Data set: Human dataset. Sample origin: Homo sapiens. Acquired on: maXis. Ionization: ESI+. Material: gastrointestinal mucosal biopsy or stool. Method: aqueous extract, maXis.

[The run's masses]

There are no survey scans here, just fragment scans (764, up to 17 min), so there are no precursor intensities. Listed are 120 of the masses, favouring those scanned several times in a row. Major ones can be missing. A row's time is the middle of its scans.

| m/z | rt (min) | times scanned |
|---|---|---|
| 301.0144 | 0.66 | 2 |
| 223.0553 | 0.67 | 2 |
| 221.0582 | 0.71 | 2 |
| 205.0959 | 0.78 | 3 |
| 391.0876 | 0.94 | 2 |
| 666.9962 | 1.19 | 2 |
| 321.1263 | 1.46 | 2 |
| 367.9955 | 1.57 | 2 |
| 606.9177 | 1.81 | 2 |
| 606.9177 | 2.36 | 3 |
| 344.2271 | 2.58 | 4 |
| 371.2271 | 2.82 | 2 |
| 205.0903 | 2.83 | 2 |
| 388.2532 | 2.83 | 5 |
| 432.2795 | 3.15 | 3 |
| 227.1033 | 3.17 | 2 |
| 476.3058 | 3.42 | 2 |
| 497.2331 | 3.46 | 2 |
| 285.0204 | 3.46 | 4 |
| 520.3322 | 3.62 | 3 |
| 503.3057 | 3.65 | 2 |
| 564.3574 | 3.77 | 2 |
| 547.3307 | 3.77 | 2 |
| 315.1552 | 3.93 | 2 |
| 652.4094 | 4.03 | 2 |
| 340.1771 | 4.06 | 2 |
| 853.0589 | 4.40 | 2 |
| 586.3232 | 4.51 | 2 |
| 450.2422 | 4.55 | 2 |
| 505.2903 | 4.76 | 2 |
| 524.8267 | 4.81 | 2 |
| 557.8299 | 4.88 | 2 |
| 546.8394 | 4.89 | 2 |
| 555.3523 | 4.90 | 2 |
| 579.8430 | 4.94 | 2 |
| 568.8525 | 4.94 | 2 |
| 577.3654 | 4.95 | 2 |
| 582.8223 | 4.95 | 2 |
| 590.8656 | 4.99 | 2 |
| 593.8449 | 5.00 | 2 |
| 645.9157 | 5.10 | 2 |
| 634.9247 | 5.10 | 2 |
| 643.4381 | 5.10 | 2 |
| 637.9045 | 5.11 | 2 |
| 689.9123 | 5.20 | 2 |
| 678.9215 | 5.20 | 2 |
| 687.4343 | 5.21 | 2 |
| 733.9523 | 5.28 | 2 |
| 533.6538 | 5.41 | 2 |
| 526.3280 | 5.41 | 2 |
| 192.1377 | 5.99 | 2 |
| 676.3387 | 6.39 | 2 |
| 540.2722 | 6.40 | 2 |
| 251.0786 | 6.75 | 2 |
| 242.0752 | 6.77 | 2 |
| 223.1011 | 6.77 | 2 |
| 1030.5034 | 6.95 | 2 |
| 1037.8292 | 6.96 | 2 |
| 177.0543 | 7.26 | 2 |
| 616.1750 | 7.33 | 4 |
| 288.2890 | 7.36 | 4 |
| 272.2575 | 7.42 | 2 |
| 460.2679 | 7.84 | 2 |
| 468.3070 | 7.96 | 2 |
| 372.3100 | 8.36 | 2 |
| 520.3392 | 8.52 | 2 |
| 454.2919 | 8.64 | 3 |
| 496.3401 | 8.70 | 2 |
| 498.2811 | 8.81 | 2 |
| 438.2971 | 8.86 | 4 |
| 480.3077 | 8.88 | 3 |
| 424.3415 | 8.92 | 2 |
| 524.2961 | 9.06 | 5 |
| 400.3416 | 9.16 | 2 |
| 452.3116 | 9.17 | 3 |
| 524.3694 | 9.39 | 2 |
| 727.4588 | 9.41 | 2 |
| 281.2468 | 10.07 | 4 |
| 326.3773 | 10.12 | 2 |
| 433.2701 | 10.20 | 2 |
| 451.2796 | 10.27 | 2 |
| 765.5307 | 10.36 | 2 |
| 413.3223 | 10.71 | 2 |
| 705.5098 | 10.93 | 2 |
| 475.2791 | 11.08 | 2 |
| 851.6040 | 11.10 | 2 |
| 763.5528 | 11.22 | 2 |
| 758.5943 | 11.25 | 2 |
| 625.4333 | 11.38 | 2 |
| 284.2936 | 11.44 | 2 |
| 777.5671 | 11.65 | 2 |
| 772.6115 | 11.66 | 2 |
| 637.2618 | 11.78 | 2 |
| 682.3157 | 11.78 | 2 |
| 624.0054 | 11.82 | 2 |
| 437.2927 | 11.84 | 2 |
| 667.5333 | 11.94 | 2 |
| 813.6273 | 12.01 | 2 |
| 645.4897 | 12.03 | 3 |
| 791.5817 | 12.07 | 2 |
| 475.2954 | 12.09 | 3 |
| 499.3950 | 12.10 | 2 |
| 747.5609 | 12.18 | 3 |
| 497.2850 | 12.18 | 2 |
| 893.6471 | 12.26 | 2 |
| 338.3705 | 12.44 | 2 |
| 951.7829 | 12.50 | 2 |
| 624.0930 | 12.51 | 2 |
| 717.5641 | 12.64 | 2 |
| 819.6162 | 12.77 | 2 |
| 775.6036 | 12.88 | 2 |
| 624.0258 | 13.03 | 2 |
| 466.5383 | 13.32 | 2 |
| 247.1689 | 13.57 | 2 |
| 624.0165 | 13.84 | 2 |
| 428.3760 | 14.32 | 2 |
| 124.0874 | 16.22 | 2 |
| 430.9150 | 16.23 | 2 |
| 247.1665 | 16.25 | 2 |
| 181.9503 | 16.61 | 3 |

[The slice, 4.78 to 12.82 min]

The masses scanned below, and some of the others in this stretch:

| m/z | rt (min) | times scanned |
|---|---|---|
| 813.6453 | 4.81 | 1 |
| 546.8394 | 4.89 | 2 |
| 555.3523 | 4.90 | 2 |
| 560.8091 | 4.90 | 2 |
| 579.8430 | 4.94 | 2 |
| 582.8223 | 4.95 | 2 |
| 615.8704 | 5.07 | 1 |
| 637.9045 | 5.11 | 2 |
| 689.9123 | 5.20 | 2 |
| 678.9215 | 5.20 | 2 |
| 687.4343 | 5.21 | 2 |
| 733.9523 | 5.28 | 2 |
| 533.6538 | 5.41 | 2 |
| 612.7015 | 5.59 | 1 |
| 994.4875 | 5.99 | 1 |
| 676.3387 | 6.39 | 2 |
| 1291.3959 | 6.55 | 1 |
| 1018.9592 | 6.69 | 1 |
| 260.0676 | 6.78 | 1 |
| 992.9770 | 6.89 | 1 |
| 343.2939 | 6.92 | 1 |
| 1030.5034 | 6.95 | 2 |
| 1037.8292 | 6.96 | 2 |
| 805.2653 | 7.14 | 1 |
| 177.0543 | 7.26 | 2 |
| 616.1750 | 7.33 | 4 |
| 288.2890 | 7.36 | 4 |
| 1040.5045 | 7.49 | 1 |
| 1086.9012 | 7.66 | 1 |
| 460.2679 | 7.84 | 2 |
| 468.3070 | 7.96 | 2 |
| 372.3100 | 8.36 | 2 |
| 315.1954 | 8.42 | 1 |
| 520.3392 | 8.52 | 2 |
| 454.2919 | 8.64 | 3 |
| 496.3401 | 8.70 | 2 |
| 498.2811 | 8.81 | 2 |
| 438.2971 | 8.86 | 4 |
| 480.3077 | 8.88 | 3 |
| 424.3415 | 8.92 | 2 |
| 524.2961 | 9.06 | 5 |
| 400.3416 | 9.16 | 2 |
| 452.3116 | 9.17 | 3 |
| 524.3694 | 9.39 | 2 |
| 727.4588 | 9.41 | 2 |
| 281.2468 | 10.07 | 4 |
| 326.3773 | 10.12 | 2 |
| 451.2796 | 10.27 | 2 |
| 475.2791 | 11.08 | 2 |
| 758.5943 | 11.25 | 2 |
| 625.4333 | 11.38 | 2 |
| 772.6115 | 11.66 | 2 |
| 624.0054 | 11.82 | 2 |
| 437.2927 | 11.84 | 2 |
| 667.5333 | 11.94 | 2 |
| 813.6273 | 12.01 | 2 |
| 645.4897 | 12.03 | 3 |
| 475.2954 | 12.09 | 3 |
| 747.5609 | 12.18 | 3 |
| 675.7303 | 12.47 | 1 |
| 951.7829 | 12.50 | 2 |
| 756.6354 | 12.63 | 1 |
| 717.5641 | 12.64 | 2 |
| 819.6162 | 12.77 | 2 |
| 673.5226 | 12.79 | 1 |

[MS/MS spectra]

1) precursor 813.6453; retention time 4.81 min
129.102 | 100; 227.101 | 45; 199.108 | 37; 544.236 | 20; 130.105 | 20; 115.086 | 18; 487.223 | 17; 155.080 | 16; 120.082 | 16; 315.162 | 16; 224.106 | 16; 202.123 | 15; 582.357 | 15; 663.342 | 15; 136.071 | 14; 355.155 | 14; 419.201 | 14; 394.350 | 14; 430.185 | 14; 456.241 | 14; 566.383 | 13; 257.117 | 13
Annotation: Small ions: 115.086 C5H11N2O+.

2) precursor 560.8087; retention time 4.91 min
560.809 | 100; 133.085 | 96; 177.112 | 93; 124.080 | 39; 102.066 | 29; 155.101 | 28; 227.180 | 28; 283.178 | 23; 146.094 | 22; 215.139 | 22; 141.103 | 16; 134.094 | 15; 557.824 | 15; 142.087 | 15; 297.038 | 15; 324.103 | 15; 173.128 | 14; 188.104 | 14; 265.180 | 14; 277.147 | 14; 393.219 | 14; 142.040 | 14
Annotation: Small ions: 142.087 C7H12NO2+, 141.103 C7H13N2O+.

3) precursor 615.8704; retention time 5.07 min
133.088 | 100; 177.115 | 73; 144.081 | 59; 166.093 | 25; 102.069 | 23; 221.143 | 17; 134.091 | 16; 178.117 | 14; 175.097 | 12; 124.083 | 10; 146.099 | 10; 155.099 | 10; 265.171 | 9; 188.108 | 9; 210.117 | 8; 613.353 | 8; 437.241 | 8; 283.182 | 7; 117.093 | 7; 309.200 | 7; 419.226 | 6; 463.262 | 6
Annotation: Small ions: 144.081 C10H10N+.

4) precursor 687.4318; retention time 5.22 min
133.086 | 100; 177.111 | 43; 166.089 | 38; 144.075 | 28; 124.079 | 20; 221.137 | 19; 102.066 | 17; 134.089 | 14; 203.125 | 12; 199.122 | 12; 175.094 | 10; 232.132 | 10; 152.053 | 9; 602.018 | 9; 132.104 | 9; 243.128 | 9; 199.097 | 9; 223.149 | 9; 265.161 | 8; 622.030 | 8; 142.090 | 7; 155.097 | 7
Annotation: Small ions: 144.075 C5H10N3O2+.

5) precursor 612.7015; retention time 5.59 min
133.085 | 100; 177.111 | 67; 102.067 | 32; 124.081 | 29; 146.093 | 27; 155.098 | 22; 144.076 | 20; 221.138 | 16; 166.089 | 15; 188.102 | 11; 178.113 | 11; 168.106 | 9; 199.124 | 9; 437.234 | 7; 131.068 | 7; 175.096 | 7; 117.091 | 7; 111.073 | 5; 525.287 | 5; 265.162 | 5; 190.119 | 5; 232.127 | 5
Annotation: Small ions: 144.076 C5H10N3O2+, 117.091 C6H13O2+.

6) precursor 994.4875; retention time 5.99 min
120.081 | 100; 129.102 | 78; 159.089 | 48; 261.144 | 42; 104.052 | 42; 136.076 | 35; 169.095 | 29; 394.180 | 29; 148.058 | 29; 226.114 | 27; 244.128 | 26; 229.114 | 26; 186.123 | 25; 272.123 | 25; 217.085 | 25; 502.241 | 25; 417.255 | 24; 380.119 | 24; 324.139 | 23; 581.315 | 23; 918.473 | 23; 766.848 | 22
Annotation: Small ions: 136.076 C8H10NO+, 120.081 C8H10N+.

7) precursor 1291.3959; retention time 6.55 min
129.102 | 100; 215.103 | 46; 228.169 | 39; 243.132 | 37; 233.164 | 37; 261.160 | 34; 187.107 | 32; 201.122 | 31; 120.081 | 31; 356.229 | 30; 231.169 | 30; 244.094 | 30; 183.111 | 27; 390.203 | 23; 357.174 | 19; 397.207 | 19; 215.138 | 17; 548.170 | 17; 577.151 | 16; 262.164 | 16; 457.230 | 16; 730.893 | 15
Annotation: Small ions: 120.081 C8H10N+.

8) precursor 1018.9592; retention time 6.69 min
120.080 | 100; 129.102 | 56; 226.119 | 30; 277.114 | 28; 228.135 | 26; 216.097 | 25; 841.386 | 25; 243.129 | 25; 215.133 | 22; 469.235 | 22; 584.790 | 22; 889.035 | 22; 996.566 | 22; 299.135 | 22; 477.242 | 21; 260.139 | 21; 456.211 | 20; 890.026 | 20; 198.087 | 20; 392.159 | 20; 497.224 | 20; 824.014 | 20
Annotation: Unknown.

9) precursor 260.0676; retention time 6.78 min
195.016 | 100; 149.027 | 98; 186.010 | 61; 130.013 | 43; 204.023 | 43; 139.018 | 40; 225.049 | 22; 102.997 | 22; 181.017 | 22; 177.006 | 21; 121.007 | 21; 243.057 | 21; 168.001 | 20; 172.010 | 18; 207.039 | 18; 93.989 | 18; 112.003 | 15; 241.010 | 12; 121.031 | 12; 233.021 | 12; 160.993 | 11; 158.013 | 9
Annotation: Small ions: 112.003 C4H2NO3+.

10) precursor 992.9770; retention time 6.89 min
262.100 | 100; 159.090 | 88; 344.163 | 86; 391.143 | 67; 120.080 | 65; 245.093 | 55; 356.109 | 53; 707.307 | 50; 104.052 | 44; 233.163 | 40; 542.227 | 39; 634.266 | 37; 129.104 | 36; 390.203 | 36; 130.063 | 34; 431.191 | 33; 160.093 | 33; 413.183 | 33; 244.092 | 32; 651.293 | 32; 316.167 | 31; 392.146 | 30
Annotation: Small ions: 120.080 C8H10N+.

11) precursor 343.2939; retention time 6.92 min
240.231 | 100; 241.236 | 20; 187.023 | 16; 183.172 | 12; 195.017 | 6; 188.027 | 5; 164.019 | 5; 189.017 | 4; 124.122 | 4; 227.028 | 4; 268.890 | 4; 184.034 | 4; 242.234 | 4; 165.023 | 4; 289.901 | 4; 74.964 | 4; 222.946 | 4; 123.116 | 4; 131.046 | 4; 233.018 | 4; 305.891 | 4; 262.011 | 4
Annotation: The ion is C19H39N2O3+. Confidence 0.98. Class: Carboxylic acids and derivatives.
Peaks: 240.231 C15H30NO+

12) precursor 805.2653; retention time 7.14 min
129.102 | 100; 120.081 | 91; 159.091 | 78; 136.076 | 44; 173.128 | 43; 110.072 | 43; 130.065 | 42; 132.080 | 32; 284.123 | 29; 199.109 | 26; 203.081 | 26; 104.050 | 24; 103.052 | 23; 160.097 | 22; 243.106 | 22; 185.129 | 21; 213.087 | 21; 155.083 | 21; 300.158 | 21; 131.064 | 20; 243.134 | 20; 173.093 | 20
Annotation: Small ions: 130.065 C9H8N+, 120.081 C8H10N+, 104.050 C7H6N+.

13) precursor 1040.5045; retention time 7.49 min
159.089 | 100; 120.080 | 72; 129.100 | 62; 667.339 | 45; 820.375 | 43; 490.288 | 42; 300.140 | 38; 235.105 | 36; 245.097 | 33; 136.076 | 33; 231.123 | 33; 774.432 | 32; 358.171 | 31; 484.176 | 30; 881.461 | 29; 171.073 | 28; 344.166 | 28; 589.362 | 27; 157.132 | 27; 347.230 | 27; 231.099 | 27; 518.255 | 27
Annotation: Small ions: 120.080 C8H10N+.

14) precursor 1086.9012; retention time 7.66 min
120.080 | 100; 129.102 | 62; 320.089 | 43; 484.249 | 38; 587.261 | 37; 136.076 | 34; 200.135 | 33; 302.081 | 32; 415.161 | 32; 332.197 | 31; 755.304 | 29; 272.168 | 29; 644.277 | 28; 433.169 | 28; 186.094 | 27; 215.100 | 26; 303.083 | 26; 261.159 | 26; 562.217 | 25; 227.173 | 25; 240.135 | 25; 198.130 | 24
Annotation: Small ions: 120.080 C8H10N+.

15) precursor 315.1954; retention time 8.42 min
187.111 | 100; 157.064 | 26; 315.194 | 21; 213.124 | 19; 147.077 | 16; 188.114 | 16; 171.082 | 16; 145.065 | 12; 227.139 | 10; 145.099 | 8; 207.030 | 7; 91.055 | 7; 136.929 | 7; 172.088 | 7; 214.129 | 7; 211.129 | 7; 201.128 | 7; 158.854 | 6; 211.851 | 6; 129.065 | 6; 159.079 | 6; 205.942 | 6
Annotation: [M+H]+ of C20H26O3; probably CC(C)c1ccc2c(c1)C(=O)CC1C(C)(C(=O)O)CCCC21C or a near isomer. Confidence 0.76. Class: Prenol lipids.
Chance of each structure for C20H26O3 [M+H]+: 0.47 CC(C)c1ccc2c(c1)C(=O)CC1C(C)(C(=O)O)CCCC21C | 0.05 CCc1c(C)ccc2c1C(=O)CC1C(C)(C(=O)O)CCCC21C | 0.48 something else
Peaks: 91.055 C7H7+ | 145.065 C10H9O+ | 145.099 C11H13+ | 157.064 C11H9O+ | 159.079 C11H11O+ | 187.111 C13H15O+ | 201.128 C14H17O+ | 315.194 C20H27O3+ precursor

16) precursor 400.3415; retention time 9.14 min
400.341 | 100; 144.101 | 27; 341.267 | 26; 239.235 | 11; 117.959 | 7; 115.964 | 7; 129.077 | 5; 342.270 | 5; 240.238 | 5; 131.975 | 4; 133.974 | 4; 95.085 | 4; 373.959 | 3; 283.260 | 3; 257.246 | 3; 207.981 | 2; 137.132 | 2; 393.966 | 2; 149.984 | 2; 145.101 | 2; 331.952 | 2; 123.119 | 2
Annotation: The ion is C23H46NO4+. Confidence 1.00. Class: Fatty Acyls.
Peaks: 95.085 C7H11+ | 137.132 C10H17+ | 144.101 C7H14NO2+ | 145.101 C11H13+ | 239.235 C16H31O+ | 257.246 C16H33O2+ | 341.267 C20H37O4+ (loss of C3H9N) | 400.341 C23H46NO4+ precursor

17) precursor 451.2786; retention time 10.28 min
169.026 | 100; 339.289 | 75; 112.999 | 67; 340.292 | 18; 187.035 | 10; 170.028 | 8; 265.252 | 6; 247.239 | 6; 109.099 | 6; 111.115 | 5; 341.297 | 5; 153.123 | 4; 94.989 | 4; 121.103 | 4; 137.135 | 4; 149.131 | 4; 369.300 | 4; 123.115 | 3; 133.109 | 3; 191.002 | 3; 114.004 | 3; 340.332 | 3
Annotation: C22H44O7P+; most likely C22H43O7P as [M+H]+. No structure assigned. Confidence 0.91.
Chance of each structure for C22H43O7P [M+H]+: 0.51 CCCCCCCCC=CCCCCCCCC(=O)OCC(O)COP(=O)(O)OC | 0.08 CCCCCCCCC=CCCCCCCCC(=O)OC(CO)COP(=O)(O)OC | 0.41 something else
Peaks: 94.989 CH4O3P+ | 111.115 C8H15+ | 112.999 CH6O4P+ | 169.026 C4H10O5P+ | 187.035 C4H12O6P+ | 265.252 C18H33O+ | 339.289 C21H39O3+

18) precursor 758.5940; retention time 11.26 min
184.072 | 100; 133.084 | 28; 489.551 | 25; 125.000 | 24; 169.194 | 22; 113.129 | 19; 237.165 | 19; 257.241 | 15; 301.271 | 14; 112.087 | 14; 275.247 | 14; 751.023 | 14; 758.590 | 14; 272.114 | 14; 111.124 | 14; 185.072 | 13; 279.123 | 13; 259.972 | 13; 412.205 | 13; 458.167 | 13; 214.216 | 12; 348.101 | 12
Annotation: Small ions: 169.194 C12H25+.

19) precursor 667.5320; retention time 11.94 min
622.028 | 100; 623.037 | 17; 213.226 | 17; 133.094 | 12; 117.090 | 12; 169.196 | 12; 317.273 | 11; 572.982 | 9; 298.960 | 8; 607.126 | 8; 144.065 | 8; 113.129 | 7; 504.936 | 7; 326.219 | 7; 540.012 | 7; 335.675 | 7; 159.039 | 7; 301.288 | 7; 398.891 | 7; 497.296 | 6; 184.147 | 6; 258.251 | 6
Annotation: Small ions: 169.196 C12H25+, 144.065 C6H10NO3+.

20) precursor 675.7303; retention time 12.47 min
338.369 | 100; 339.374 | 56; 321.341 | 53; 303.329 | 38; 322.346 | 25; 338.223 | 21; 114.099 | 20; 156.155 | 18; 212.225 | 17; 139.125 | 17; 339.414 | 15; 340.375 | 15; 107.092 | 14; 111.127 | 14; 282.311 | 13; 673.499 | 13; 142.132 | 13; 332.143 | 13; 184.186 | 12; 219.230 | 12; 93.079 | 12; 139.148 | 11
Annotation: Possibly a dimer of the ion at 338.369. Small ions: 142.132 C7H16N3+, 139.148 C10H19+.

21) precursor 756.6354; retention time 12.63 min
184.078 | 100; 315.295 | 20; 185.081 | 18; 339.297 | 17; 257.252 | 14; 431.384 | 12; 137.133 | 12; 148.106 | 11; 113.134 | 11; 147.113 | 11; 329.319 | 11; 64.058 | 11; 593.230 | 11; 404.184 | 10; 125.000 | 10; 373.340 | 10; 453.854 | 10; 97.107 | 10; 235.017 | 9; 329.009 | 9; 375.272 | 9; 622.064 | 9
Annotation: Small ions: 137.133 C10H17+.

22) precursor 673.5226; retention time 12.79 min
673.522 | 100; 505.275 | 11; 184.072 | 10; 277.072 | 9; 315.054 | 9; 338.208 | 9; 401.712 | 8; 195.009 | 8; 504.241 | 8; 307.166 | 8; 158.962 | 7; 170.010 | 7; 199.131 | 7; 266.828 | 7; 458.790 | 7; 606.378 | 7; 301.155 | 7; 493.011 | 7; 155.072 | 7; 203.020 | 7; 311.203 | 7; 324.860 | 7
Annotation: sphingomyelin; SM 32:2;O2; C37H73N2O6P; [M+H]+.
Peaks: 184.072 C5H15NO4P+ | 199.131 C11H19O3+ | 203.020 C6H8N2O4P+ | 673.522 C37H74N2O6P+ precursor

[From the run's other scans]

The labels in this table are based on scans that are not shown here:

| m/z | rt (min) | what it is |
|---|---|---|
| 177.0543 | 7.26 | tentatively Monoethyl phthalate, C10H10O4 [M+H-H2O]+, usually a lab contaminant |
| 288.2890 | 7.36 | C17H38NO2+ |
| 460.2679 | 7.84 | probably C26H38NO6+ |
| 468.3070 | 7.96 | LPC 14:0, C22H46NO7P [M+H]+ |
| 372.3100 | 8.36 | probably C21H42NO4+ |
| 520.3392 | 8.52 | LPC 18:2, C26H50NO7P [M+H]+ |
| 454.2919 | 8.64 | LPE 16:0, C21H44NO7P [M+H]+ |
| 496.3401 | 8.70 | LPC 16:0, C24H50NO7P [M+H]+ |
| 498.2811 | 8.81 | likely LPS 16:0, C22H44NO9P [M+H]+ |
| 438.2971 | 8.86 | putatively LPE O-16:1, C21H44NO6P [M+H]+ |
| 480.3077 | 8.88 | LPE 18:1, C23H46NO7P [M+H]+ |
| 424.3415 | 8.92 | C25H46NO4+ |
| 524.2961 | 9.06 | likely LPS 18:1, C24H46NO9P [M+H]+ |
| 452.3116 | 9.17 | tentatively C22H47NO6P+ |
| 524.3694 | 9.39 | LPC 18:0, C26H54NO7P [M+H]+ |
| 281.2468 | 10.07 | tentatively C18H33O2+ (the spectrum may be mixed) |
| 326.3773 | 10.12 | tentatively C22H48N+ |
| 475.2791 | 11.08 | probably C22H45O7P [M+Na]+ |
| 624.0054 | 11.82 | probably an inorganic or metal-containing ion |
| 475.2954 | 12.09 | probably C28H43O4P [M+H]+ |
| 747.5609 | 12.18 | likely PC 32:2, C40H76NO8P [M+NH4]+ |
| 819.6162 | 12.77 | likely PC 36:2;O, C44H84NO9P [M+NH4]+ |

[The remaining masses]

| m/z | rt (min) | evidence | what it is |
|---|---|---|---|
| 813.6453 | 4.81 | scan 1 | unknown |
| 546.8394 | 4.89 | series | likely a PEG-type polymer or detergent, in a series with steps of C2H4O |
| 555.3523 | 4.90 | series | likely a PEG-type polymer or detergent, in a series with steps of C2H4O |
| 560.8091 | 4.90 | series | likely a PEG-type polymer or detergent, in a series with steps of C2H4O |
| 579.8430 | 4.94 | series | likely a PEG-type polymer or detergent, in a series with steps of C2H4O |
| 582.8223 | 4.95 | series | likely a PEG-type polymer or detergent, in a series with steps of C2H4O |
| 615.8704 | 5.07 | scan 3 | unknown |
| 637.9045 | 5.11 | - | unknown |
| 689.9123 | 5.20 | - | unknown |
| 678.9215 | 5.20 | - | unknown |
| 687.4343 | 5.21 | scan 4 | unknown |
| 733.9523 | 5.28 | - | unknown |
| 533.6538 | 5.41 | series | likely a PEG-type polymer or detergent, in a series with steps of C2H4O |
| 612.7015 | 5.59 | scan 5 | unknown |
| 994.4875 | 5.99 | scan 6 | unknown |
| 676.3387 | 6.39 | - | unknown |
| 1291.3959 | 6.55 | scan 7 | unknown |
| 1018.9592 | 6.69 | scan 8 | unknown |
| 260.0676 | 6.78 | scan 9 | unknown |
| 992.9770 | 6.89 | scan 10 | unknown |
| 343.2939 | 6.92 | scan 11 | C19H39N2O3+ |
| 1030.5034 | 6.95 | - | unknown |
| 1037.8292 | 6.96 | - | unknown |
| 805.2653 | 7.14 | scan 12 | unknown |
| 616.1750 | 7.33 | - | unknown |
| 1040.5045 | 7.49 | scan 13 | unknown |
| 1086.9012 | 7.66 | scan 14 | unknown |
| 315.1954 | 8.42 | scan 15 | likely CC(C)c1ccc2c(c1)C(=O)CC1C(C)(C(=O)O)CCCC21C or an isomer, C20H26O3 [M+H]+ |
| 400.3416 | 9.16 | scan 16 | C23H46NO4+ |
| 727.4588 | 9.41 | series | likely a PEG-type polymer or detergent, in a series with steps of C2H4O |
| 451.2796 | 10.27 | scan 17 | probably C22H43O7P [M+H]+ |
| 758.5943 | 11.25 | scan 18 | unknown |
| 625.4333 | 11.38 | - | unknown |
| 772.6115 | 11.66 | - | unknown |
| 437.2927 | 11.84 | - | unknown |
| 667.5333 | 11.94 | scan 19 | unknown |
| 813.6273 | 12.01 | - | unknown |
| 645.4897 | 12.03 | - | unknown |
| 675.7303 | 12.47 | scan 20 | unknown |
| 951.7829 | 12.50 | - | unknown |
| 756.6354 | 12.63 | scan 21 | unknown |
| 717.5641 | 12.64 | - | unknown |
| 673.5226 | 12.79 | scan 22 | SM 32:2;O2, C37H73N2O6P [M+H]+ |